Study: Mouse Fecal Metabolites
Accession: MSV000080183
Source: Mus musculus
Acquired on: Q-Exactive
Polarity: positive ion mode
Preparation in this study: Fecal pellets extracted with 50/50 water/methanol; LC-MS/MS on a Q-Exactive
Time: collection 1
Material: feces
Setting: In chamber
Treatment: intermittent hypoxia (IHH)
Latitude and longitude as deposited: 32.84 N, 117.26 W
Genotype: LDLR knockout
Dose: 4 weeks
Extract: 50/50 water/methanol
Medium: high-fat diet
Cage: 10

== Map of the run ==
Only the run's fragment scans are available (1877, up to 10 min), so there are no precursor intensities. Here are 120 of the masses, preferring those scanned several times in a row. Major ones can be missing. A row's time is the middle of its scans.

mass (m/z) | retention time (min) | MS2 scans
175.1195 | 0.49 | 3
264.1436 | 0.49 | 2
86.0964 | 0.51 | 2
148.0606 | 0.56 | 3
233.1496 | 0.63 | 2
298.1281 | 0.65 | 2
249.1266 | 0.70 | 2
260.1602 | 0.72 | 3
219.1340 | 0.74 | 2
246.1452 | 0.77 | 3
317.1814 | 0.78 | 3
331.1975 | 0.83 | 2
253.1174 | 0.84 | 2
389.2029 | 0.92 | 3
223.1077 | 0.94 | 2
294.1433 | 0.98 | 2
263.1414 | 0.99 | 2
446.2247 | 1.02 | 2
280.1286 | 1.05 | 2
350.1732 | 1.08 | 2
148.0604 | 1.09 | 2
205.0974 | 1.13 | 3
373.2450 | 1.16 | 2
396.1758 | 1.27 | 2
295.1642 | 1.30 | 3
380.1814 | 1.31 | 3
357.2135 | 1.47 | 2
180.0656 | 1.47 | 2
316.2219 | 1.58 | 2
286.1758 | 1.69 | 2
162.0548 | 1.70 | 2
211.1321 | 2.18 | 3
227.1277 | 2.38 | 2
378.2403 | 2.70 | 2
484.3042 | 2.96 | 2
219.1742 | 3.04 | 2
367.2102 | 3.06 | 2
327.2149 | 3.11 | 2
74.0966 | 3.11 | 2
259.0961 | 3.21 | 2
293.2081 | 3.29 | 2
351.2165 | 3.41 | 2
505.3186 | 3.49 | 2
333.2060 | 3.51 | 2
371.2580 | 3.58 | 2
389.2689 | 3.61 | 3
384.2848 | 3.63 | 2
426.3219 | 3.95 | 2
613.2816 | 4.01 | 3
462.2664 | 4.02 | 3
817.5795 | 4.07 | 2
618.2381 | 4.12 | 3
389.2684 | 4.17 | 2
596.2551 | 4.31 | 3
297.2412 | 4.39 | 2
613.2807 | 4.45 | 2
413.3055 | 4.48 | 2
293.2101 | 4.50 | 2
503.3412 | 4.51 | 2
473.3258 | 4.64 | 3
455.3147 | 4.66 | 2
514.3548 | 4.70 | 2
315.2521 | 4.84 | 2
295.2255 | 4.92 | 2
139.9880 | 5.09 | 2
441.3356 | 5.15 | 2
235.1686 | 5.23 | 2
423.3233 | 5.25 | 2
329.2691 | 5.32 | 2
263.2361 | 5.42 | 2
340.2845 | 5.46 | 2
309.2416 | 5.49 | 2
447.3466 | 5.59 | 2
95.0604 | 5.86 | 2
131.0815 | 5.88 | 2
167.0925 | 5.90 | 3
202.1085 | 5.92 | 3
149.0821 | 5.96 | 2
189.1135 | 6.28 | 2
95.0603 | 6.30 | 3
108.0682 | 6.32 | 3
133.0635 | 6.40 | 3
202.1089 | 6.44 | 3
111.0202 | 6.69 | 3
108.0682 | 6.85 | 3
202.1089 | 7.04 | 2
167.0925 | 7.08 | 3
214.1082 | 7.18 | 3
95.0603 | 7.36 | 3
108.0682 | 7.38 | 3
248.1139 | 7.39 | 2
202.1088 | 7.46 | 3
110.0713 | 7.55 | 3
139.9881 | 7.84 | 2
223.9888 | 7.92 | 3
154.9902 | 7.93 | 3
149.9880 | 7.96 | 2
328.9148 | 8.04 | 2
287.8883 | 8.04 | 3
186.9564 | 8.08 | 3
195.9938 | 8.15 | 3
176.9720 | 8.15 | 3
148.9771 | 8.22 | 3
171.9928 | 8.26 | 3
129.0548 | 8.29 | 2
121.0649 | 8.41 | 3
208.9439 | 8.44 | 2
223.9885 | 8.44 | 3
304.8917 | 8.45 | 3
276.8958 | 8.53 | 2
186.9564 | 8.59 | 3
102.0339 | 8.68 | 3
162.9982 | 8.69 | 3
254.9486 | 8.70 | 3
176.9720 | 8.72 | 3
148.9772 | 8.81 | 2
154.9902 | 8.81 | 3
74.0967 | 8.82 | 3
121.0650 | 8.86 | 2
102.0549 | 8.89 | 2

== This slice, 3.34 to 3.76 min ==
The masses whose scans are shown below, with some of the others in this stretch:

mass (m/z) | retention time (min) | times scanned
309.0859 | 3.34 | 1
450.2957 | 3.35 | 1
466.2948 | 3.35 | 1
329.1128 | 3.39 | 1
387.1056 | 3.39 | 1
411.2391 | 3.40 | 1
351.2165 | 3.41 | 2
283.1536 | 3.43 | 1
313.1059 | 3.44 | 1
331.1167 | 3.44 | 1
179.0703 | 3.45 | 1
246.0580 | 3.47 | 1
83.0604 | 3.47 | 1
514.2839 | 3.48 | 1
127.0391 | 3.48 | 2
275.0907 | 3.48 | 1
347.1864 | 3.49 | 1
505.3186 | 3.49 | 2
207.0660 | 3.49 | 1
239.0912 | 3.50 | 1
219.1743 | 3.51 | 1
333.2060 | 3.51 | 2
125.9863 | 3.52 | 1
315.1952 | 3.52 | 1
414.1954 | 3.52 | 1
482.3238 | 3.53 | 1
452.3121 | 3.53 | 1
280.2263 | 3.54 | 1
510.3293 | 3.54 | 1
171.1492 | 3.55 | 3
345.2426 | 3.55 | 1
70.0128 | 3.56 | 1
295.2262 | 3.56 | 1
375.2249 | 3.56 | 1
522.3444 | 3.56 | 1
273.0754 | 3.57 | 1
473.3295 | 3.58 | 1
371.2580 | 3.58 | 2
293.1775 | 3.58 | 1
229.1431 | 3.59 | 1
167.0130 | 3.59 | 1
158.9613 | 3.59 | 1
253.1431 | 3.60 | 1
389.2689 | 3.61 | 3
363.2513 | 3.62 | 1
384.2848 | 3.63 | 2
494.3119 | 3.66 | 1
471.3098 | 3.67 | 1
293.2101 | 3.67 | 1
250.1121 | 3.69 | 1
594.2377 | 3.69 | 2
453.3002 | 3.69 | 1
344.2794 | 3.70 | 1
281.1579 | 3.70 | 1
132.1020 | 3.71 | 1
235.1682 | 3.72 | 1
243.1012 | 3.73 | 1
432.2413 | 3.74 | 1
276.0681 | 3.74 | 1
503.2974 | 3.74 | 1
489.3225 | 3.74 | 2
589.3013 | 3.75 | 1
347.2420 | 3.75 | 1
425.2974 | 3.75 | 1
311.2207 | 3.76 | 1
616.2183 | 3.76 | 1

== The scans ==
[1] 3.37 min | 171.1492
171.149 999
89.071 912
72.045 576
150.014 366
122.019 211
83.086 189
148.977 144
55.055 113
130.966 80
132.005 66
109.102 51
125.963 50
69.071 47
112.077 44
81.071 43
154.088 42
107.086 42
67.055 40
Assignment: [M+H]+ of C9H18N2O; best candidate, uncertain: 3-Cyclohexyl-1,1-dimethylurea, CN(C)C(=O)NC1CCCCC1.
Peak formulas, by exact mass:
  55.055 = C4H7+
  67.055 = C5H7+
  69.071 = C5H9+
  72.045 = C3H6NO+ (C6H13N lost)
  81.071 = C6H9+ (C3H10N2O lost)
  83.086 = C6H11+ (C3H8N2O lost)
  89.071 = C3H9N2O+ (C6H10 lost)
  107.086 = C8H11+
  109.102 = C8H13+ (CH6N2O lost)
  112.077 = C6H10NO+ (C3H9N lost)
  171.149 = C9H19N2O+ (precursor)
Ranked candidates for C9H18N2O [M+H]+:
  62% 3-Cyclohexyl-1,1-dimethylurea, CN(C)C(=O)NC1CCCCC1
  38% not listed

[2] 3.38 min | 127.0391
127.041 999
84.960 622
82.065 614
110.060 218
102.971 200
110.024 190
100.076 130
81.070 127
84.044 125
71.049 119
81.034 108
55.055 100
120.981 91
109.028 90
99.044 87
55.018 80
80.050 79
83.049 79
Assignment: Mass differences fit H2O to 109.028, CO to 99.044, CO2 to 83.049, CH2O2 to 81.034. Low-mass fragments fit 55.055 C4H7+, 55.018 C3H3O+.

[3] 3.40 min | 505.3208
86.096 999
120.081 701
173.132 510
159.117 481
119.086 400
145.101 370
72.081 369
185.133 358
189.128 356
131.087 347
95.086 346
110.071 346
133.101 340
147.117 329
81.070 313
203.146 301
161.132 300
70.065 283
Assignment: Low-mass fragments fit 159.117 C12H15+, 147.117 C11H15+, 145.101 C11H13+, 133.101 C10H13+, 120.081 C8H10N+, 119.086 C9H11+, 95.086 C7H11+, 86.096 C5H12N+, 81.070 C6H9+, 72.081 C4H10N+, 70.065 C4H8N+.

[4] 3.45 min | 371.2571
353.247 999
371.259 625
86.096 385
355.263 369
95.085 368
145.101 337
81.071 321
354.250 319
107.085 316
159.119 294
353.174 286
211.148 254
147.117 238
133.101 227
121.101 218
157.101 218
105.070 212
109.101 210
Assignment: Mass differences fit H2O to 353.247. Low-mass fragments fit 157.101 C12H13+, 147.117 C11H15+, 145.101 C11H13+, 133.101 C10H13+, 121.101 C9H13+, 109.101 C8H13+, 107.085 C8H11+, 105.070 C8H9+, 86.096 C5H12N+, 81.071 C6H9+.

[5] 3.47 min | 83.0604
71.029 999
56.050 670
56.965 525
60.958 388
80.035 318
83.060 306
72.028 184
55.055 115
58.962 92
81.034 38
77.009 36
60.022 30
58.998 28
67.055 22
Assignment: Ion formula C4H7N2+; adduct and structure open. This scan alone may not settle the call. Some main peaks are unassigned, so the spectrum may be mixed.

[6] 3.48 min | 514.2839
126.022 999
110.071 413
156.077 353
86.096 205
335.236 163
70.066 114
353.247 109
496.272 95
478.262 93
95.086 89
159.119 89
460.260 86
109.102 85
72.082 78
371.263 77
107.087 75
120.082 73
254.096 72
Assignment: Likely formula C26H43NO7S ([M+H]+, ion C26H44NO7S+).
Peak formulas, by exact mass:
  70.066 = C4H8N+
  72.082 = C4H10N+
  86.096 = C5H12N+
  95.086 = C7H11+
  107.087 = C8H11+
  109.102 = C8H13+
  120.082 = C8H10N+
  126.022 = C2H8NO3S+
  159.119 = C9H19S+
  254.096 = C19H12N+
  335.236 = C24H31O+
  353.247 = C24H33O2+
  371.263 = C21H39O3S+
  478.262 = C26H40NO5S+ (2 H2O lost)
  496.272 = C26H42NO6S+ (H2O lost)
Ranked candidates for C26H43NO7S [M+H]+:
  6% CC(CCC(=O)NCCS(=O)(=O)O)C1CCC2C3C(=O)C(O)C4CC(O)CCC4(C)C3CCC12C (in silico)
  6% 7-oxo-taurodeoxycholate, CC(CCC(=O)NCCS(=O)(=O)O)C1CCC2C3C(=O)CC4CC(O)CCC4(C)C3CC(O)C12C
  88% not listed

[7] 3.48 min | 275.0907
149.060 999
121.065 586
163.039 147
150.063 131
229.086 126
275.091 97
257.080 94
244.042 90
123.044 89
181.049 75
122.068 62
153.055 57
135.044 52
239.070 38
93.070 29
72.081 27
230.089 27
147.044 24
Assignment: Likely formula C15H14O5 ([M+H]+, ion C15H15O5+).
Peak formulas, by exact mass:
  121.065 = C8H9O+
  123.044 = C7H7O2+
  135.044 = C8H7O2+
  149.060 = C9H9O2+
  153.055 = C8H9O3+
  163.039 = C9H7O3+
  181.049 = C9H9O4+ (C6H6O lost)
  229.086 = C14H13O3+ (CH2O2 lost)
  257.080 = C15H13O4+ (H2O lost)
  275.091 = C15H15O5+ (precursor)
Ranked candidates for C15H14O5 [M+H]+:
  27% 6'-Hydroxy-O-desmethylangolensin, CC(C(=O)c1c(O)cc(O)cc1O)c1ccc(O)cc1
  17% 3'-Hydroxy-O-desmethylangolensin, CC(C(=O)c1ccc(O)c(O)c1O)c1ccc(O)cc1
  14% 5'-Hydroxy-O-desmethylangolensin, CC(C(=O)c1cc(O)c(O)cc1O)c1ccc(O)cc1
  4% 2,5-dihydroxy-4-[1-(4-hydroxyphenyl)ethyl]benzoic acid, CC(c1ccc(O)cc1)c1cc(O)c(C(=O)O)cc1O
  38% not listed

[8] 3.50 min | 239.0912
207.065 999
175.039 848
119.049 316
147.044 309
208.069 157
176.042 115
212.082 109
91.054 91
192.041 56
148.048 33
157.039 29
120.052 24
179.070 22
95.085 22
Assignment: [M+H]+ of C12H14O5, probably Methyl sinapate, COC(=O)C=Cc1cc(OC)c(O)c(OC)c1.
Peak formulas, by exact mass:
  91.054 = C7H7+ benzyl/tropylium
  119.049 = C8H7O+
  147.044 = C9H7O2+ coumaroyl acylium
  175.039 = C10H7O3+
  207.065 = C11H11O4+ (CH4O lost)
Ranked candidates for C12H14O5 [M+H]+:
  76% Methyl sinapate, COC(=O)C=Cc1cc(OC)c(O)c(OC)c1
  7% methyl 5-hydroxy-4-methoxy-2-(1-methoxyethenyl)benzoate, C=C(OC)c1cc(OC)c(O)cc1C(=O)OC
  17% not listed

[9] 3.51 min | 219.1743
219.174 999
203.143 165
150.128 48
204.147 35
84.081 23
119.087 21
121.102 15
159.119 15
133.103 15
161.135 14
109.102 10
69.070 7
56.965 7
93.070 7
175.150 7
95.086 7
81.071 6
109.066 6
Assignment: Low-mass fragments fit 150.128 C10H16N+, 121.102 C9H13+, 109.102 C8H13+.

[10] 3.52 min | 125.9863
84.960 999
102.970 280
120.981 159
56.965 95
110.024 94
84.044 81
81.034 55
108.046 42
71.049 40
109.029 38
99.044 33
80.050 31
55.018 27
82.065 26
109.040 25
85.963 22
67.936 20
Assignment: Likely calcium adduct ion: CaC3H4NO2+.

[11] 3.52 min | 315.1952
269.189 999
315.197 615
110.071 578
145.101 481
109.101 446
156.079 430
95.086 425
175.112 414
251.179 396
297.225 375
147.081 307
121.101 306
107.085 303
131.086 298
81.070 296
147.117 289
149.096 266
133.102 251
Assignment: Mass differences fit CH2O2 to 269.189, CH2O2 + H2O to 251.179. Low-mass fragments fit 147.117 C11H15+, 145.101 C11H13+, 133.102 C10H13+, 131.086 C10H11+, 121.101 C9H13+, 109.101 C8H13+, 107.085 C8H11+, 95.086 C7H11+, 81.070 C6H9+.

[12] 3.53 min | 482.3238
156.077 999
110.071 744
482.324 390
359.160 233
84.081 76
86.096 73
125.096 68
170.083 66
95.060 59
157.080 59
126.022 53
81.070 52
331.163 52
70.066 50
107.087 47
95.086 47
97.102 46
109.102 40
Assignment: Low-mass fragments fit 86.096 C5H12N+, 84.081 C5H10N+, 81.070 C6H9+.

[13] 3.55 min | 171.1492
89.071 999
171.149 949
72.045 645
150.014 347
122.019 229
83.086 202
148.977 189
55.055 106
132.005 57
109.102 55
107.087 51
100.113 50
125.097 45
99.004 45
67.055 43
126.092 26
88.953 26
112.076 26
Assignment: [M+H]+ of C9H18N2O; best candidate, uncertain: 3-Cyclohexyl-1,1-dimethylurea, CN(C)C(=O)NC1CCCCC1.
Peak formulas, by exact mass:
  55.055 = C4H7+
  67.055 = C5H7+
  72.045 = C3H6NO+ (C6H13N lost)
  83.086 = C6H11+ (C3H8N2O lost)
  89.071 = C3H9N2O+ (C6H10 lost)
  100.113 = C6H14N+ (C3H5NO lost)
  107.087 = C8H11+
  109.102 = C8H13+ (CH6N2O lost)
  125.097 = C8H13O+ (CH6N2 lost)
  171.149 = C9H19N2O+ (precursor)
Ranked candidates for C9H18N2O [M+H]+:
  62% 3-Cyclohexyl-1,1-dimethylurea, CN(C)C(=O)NC1CCCCC1
  38% not listed

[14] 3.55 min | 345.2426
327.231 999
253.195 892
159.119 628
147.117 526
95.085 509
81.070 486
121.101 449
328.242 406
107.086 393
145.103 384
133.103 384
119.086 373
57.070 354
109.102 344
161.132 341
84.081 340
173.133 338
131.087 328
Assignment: Mass differences fit H2O to 327.231. Low-mass fragments fit 173.133 C13H17+, 147.117 C11H15+, 121.101 C9H13+, 119.086 C9H11+, 109.102 C8H13+, 107.086 C8H11+, 95.085 C7H11+, 84.081 C5H10N+, 81.070 C6H9+, 57.070 C4H9+.

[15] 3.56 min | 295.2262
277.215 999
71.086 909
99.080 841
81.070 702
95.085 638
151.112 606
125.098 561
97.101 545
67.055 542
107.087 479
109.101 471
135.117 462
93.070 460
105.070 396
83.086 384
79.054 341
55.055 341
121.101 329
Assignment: Mass differences fit H2O to 277.215. Low-mass fragments fit 135.117 C10H15+, 121.101 C9H13+, 109.101 C8H13+, 107.087 C8H11+, 105.070 C8H9+, 97.101 C7H13+, 93.070 C7H9+, 83.086 C6H11+, 81.070 C6H9+, 79.054 C6H7+, 71.086 C5H11+, 67.055 C5H7+, 55.055 C4H7+.

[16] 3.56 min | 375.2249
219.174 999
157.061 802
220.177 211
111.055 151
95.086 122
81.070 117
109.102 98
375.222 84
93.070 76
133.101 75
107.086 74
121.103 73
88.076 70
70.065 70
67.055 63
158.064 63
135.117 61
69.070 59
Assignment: Low-mass fragments fit 135.117 C10H15+, 133.101 C10H13+, 111.055 C5H7N2O+, 109.102 C8H13+, 107.086 C8H11+, 95.086 C7H11+, 93.070 C7H9+, 88.076 C4H10NO+, 81.070 C6H9+, 70.065 C4H8N+, 69.070 C5H9+, 67.055 C5H7+.

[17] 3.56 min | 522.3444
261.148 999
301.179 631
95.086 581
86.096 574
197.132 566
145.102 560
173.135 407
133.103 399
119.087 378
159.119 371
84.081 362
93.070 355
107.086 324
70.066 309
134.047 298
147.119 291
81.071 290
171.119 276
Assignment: Best ion formula, uncertain: C29H48NO7+. Another ion of the same compound would help confirm this.
Peak formulas, by exact mass:
  81.071 = C6H9+
  93.070 = C7H9+
  95.086 = C7H11+
  107.086 = C8H11+
  119.087 = C9H11+
  145.102 = C11H13+
  197.132 = C15H17+
  261.148 = C16H21O3+
  301.179 = C19H25O3+

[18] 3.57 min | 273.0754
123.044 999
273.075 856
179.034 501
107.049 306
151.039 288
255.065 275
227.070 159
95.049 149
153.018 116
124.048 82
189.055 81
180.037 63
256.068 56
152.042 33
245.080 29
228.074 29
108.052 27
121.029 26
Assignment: [M+H]+ of C15H12O5; best candidate, uncertain: BIDD:ER0071, O=C1c2c(O)cc(O)cc2OCC1c1ccc(O)cc1.
Peak formulas, by exact mass:
  95.049 = C6H7O+
  107.049 = C7H7O+
  123.044 = C7H7O2+
  151.039 = C8H7O3+
  153.018 = C7H5O4+
  179.034 = C9H7O4+ (C6H6O lost)
  189.055 = C11H9O3+ (C4H4O2 lost)
  227.070 = C14H11O3+ (CH2O2 lost)
  255.065 = C15H11O4+ (H2O lost)
  273.075 = C15H13O5+ (precursor)
Ranked candidates for C15H12O5 [M+H]+:
  53% BIDD:ER0071, O=C1c2c(O)cc(O)cc2OCC1c1ccc(O)cc1
  18% 6-Hydroxydihydrodaidzein, O=C1c2cc(O)c(O)cc2OCC1c1ccc(O)cc1
  5% 8-Hydroxydihydrodaidzein, O=C1c2ccc(O)c(O)c2OCC1c1ccc(O)cc1
  4% 7,8-dihydroxy-3-(4-hydroxyphenyl)-3,4-dihydrochromen-2-one, O=C1Oc2c(ccc(O)c2O)CC1c1ccc(O)cc1
  20% not listed

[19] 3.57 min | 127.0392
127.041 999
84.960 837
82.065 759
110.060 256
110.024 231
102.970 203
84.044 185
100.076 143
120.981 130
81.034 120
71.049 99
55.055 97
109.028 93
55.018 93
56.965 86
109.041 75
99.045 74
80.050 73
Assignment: Mass differences fit H2O to 109.028, CH2O2 to 81.034. Low-mass fragments fit 99.045 C5H7O2+, 55.055 C4H7+, 55.018 C3H3O+.

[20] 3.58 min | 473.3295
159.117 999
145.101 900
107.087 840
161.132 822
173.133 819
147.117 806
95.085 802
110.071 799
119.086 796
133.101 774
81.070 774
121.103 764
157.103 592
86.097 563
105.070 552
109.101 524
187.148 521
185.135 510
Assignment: Low-mass fragments fit 173.133 C13H17+, 147.117 C11H15+, 145.101 C11H13+, 133.101 C10H13+, 121.103 C9H13+, 119.086 C9H11+, 109.101 C8H13+, 107.087 C8H11+, 105.070 C8H9+, 86.097 C5H12N+, 81.070 C6H9+.

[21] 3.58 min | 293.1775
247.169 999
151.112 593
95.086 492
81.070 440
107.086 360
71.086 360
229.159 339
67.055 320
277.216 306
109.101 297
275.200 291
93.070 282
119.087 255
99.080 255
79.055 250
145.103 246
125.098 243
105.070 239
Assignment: Low-mass fragments fit 109.101 C8H13+, 107.086 C8H11+, 105.070 C8H9+, 95.086 C7H11+, 93.070 C7H9+, 81.070 C6H9+, 79.055 C6H7+, 71.086 C5H11+, 67.055 C5H7+.

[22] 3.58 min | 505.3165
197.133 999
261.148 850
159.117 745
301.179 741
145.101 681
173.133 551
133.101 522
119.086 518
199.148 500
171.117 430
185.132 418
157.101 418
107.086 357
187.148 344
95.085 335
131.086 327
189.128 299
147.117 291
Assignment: Low-mass fragments fit 147.117 C11H15+, 145.101 C11H13+, 133.101 C10H13+, 131.086 C10H11+, 119.086 C9H11+, 107.086 C8H11+, 95.085 C7H11+.

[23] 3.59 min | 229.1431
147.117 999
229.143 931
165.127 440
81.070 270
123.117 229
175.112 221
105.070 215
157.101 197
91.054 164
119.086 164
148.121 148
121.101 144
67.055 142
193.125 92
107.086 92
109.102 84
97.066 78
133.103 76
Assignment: Likely the lipid FA 12:2;O2 (C12H20O4, [M+H]+).
Peak formulas, by exact mass:
  67.055 = C5H7+
  81.070 = C6H9+
  91.054 = C7H7+
  97.066 = C6H9O+
  105.070 = C8H9+
  107.086 = C8H11+
  109.102 = C8H13+
  119.086 = C9H11+
  121.101 = C9H13+
  123.117 = C9H15+
  147.117 = C11H15+
  157.101 = C12H13+
  165.127 = C11H17O+ (CH2O2 + H2O lost)
  175.112 = C12H15O+ (3 H2O lost)
  229.143 = C12H21O4+ (precursor)

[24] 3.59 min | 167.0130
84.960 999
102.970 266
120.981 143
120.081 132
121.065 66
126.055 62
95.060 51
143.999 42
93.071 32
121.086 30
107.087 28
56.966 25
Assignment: Likely calcium adduct ion: CaC5H7N2O2+. This scan alone may not settle the call.

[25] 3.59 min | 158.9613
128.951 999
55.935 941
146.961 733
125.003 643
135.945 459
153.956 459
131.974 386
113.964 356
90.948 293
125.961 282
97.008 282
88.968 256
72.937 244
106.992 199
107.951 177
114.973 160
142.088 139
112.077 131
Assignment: Reads as salt cluster ion.

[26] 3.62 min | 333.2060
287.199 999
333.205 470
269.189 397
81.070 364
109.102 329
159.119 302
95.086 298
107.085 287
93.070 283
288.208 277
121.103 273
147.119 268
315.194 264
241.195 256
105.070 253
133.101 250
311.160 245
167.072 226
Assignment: Mass differences fit H2O to 315.194, CH2O2 to 287.199, CH2O2 + H2O to 269.189. Low-mass fragments fit 133.101 C10H13+, 121.103 C9H13+, 109.102 C8H13+, 107.085 C8H11+, 105.070 C8H9+, 95.086 C7H11+, 93.070 C7H9+, 81.070 C6H9+.

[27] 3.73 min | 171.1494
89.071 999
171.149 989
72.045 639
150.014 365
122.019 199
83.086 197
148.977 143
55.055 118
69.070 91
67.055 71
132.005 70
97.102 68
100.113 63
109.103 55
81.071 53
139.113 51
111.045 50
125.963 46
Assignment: [M+H]+ of C9H18N2O; best candidate, uncertain: 3-Cyclohexyl-1,1-dimethylurea, CN(C)C(=O)NC1CCCCC1.
Peak formulas, by exact mass:
  55.055 = C4H7+
  67.055 = C5H7+
  69.070 = C5H9+
  72.045 = C3H6NO+ (C6H13N lost)
  81.071 = C6H9+ (C3H10N2O lost)
  83.086 = C6H11+ (C3H8N2O lost)
  89.071 = C3H9N2O+ (C6H10 lost)
  97.102 = C7H13+ (C2H6N2O lost)
  100.113 = C6H14N+ (C3H5NO lost)
  109.103 = C8H13+ (CH6N2O lost)
  171.149 = C9H19N2O+ (precursor)
Ranked candidates for C9H18N2O [M+H]+:
  62% 3-Cyclohexyl-1,1-dimethylurea, CN(C)C(=O)NC1CCCCC1
  38% not listed

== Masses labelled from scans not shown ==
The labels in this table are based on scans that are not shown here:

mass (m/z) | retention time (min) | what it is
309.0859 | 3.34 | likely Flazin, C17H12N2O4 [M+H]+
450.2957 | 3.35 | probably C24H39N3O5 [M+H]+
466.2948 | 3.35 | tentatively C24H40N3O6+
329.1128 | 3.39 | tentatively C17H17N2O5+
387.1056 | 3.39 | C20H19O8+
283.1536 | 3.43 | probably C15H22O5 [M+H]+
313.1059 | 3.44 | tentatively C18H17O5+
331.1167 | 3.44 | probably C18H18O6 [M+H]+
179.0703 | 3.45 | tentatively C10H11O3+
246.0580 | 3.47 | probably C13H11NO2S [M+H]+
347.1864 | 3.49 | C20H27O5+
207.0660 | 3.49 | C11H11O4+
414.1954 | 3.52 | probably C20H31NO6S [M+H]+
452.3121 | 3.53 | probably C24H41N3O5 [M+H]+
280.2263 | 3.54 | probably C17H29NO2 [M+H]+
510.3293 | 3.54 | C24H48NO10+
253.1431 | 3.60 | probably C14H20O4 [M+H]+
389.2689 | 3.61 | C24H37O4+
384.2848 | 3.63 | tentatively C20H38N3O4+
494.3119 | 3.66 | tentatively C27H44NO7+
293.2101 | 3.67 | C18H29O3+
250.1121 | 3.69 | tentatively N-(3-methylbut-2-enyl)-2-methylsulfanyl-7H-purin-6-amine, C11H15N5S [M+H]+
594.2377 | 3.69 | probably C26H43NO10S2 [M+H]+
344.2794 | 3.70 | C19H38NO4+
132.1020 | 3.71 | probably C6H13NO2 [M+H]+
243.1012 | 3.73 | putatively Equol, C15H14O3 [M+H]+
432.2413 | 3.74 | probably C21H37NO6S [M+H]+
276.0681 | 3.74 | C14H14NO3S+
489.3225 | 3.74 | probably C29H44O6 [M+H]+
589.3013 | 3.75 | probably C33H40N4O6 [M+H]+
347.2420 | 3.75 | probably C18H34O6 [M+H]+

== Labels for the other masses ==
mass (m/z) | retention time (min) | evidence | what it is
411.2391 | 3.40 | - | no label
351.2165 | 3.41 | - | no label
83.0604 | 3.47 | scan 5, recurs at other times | probably C4H7N2+ (the spectrum may be mixed) (perhaps background, or a peak's tail)
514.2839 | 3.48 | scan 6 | probably C26H43NO7S [M+H]+
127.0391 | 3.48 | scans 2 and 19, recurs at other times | no label (perhaps background, or a peak's tail)
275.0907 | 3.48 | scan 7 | probably C15H14O5 [M+H]+
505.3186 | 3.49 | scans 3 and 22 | no label
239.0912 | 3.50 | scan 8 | likely Methyl sinapate, C12H14O5 [M+H]+
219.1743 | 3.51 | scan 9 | no label
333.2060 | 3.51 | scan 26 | no label
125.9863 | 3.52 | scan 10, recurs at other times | probably a calcium adduct ion (perhaps background, or a peak's tail)
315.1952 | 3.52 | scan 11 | no label
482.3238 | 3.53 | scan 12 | no label
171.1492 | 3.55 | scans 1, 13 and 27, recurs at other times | tentatively 3-Cyclohexyl-1,1-dimethylurea, C9H18N2O [M+H]+ (perhaps background, or a peak's tail)
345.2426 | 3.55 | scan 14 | no label
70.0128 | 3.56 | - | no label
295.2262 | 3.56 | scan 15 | no label
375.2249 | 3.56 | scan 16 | no label
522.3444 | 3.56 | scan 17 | tentatively C29H48NO7+
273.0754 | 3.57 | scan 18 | tentatively BIDD:ER0071, C15H12O5 [M+H]+
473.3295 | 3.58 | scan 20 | no label
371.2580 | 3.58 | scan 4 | no label
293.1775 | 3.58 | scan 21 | no label
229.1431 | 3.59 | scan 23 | likely FA 12:2;O2, C12H20O4 [M+H]+
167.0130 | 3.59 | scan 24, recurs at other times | probably a calcium adduct ion (perhaps background, or a peak's tail)
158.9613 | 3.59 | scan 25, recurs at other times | probably a salt cluster ion (perhaps background, or a peak's tail)
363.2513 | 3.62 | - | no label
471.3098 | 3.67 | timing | probably [M+H-H2O]+ of the molecule that gives 489.3225 (C29H44O6)
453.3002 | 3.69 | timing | probably [M+H-2H2O]+ of the molecule that gives 489.3225 (C29H44O6)
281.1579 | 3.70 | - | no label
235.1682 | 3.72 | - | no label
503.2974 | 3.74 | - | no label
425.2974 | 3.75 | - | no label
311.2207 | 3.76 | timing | probably [M+H-2H2O]+ of the molecule that gives 347.2420 (C18H34O6)
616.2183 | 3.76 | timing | probably [M+Na]+ of the molecule that gives 594.2377 (C26H43NO10S2)

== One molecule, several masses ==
- At 3.69 min, 2 masses probably come from one molecule, C26H43NO10S2: 594.2377 [M+H]+ and 616.2183 [M+Na]+.
- At 3.74 min, 3 masses probably come from one molecule, C29H44O6: 489.3225 [M+H]+, 471.3098 [M+H-H2O]+ and 453.3002 [M+H-2H2O]+.
- At 3.75 min, 2 masses probably come from one molecule, C18H34O6: 347.2420 [M+H]+ and 311.2207 [M+H-2H2O]+.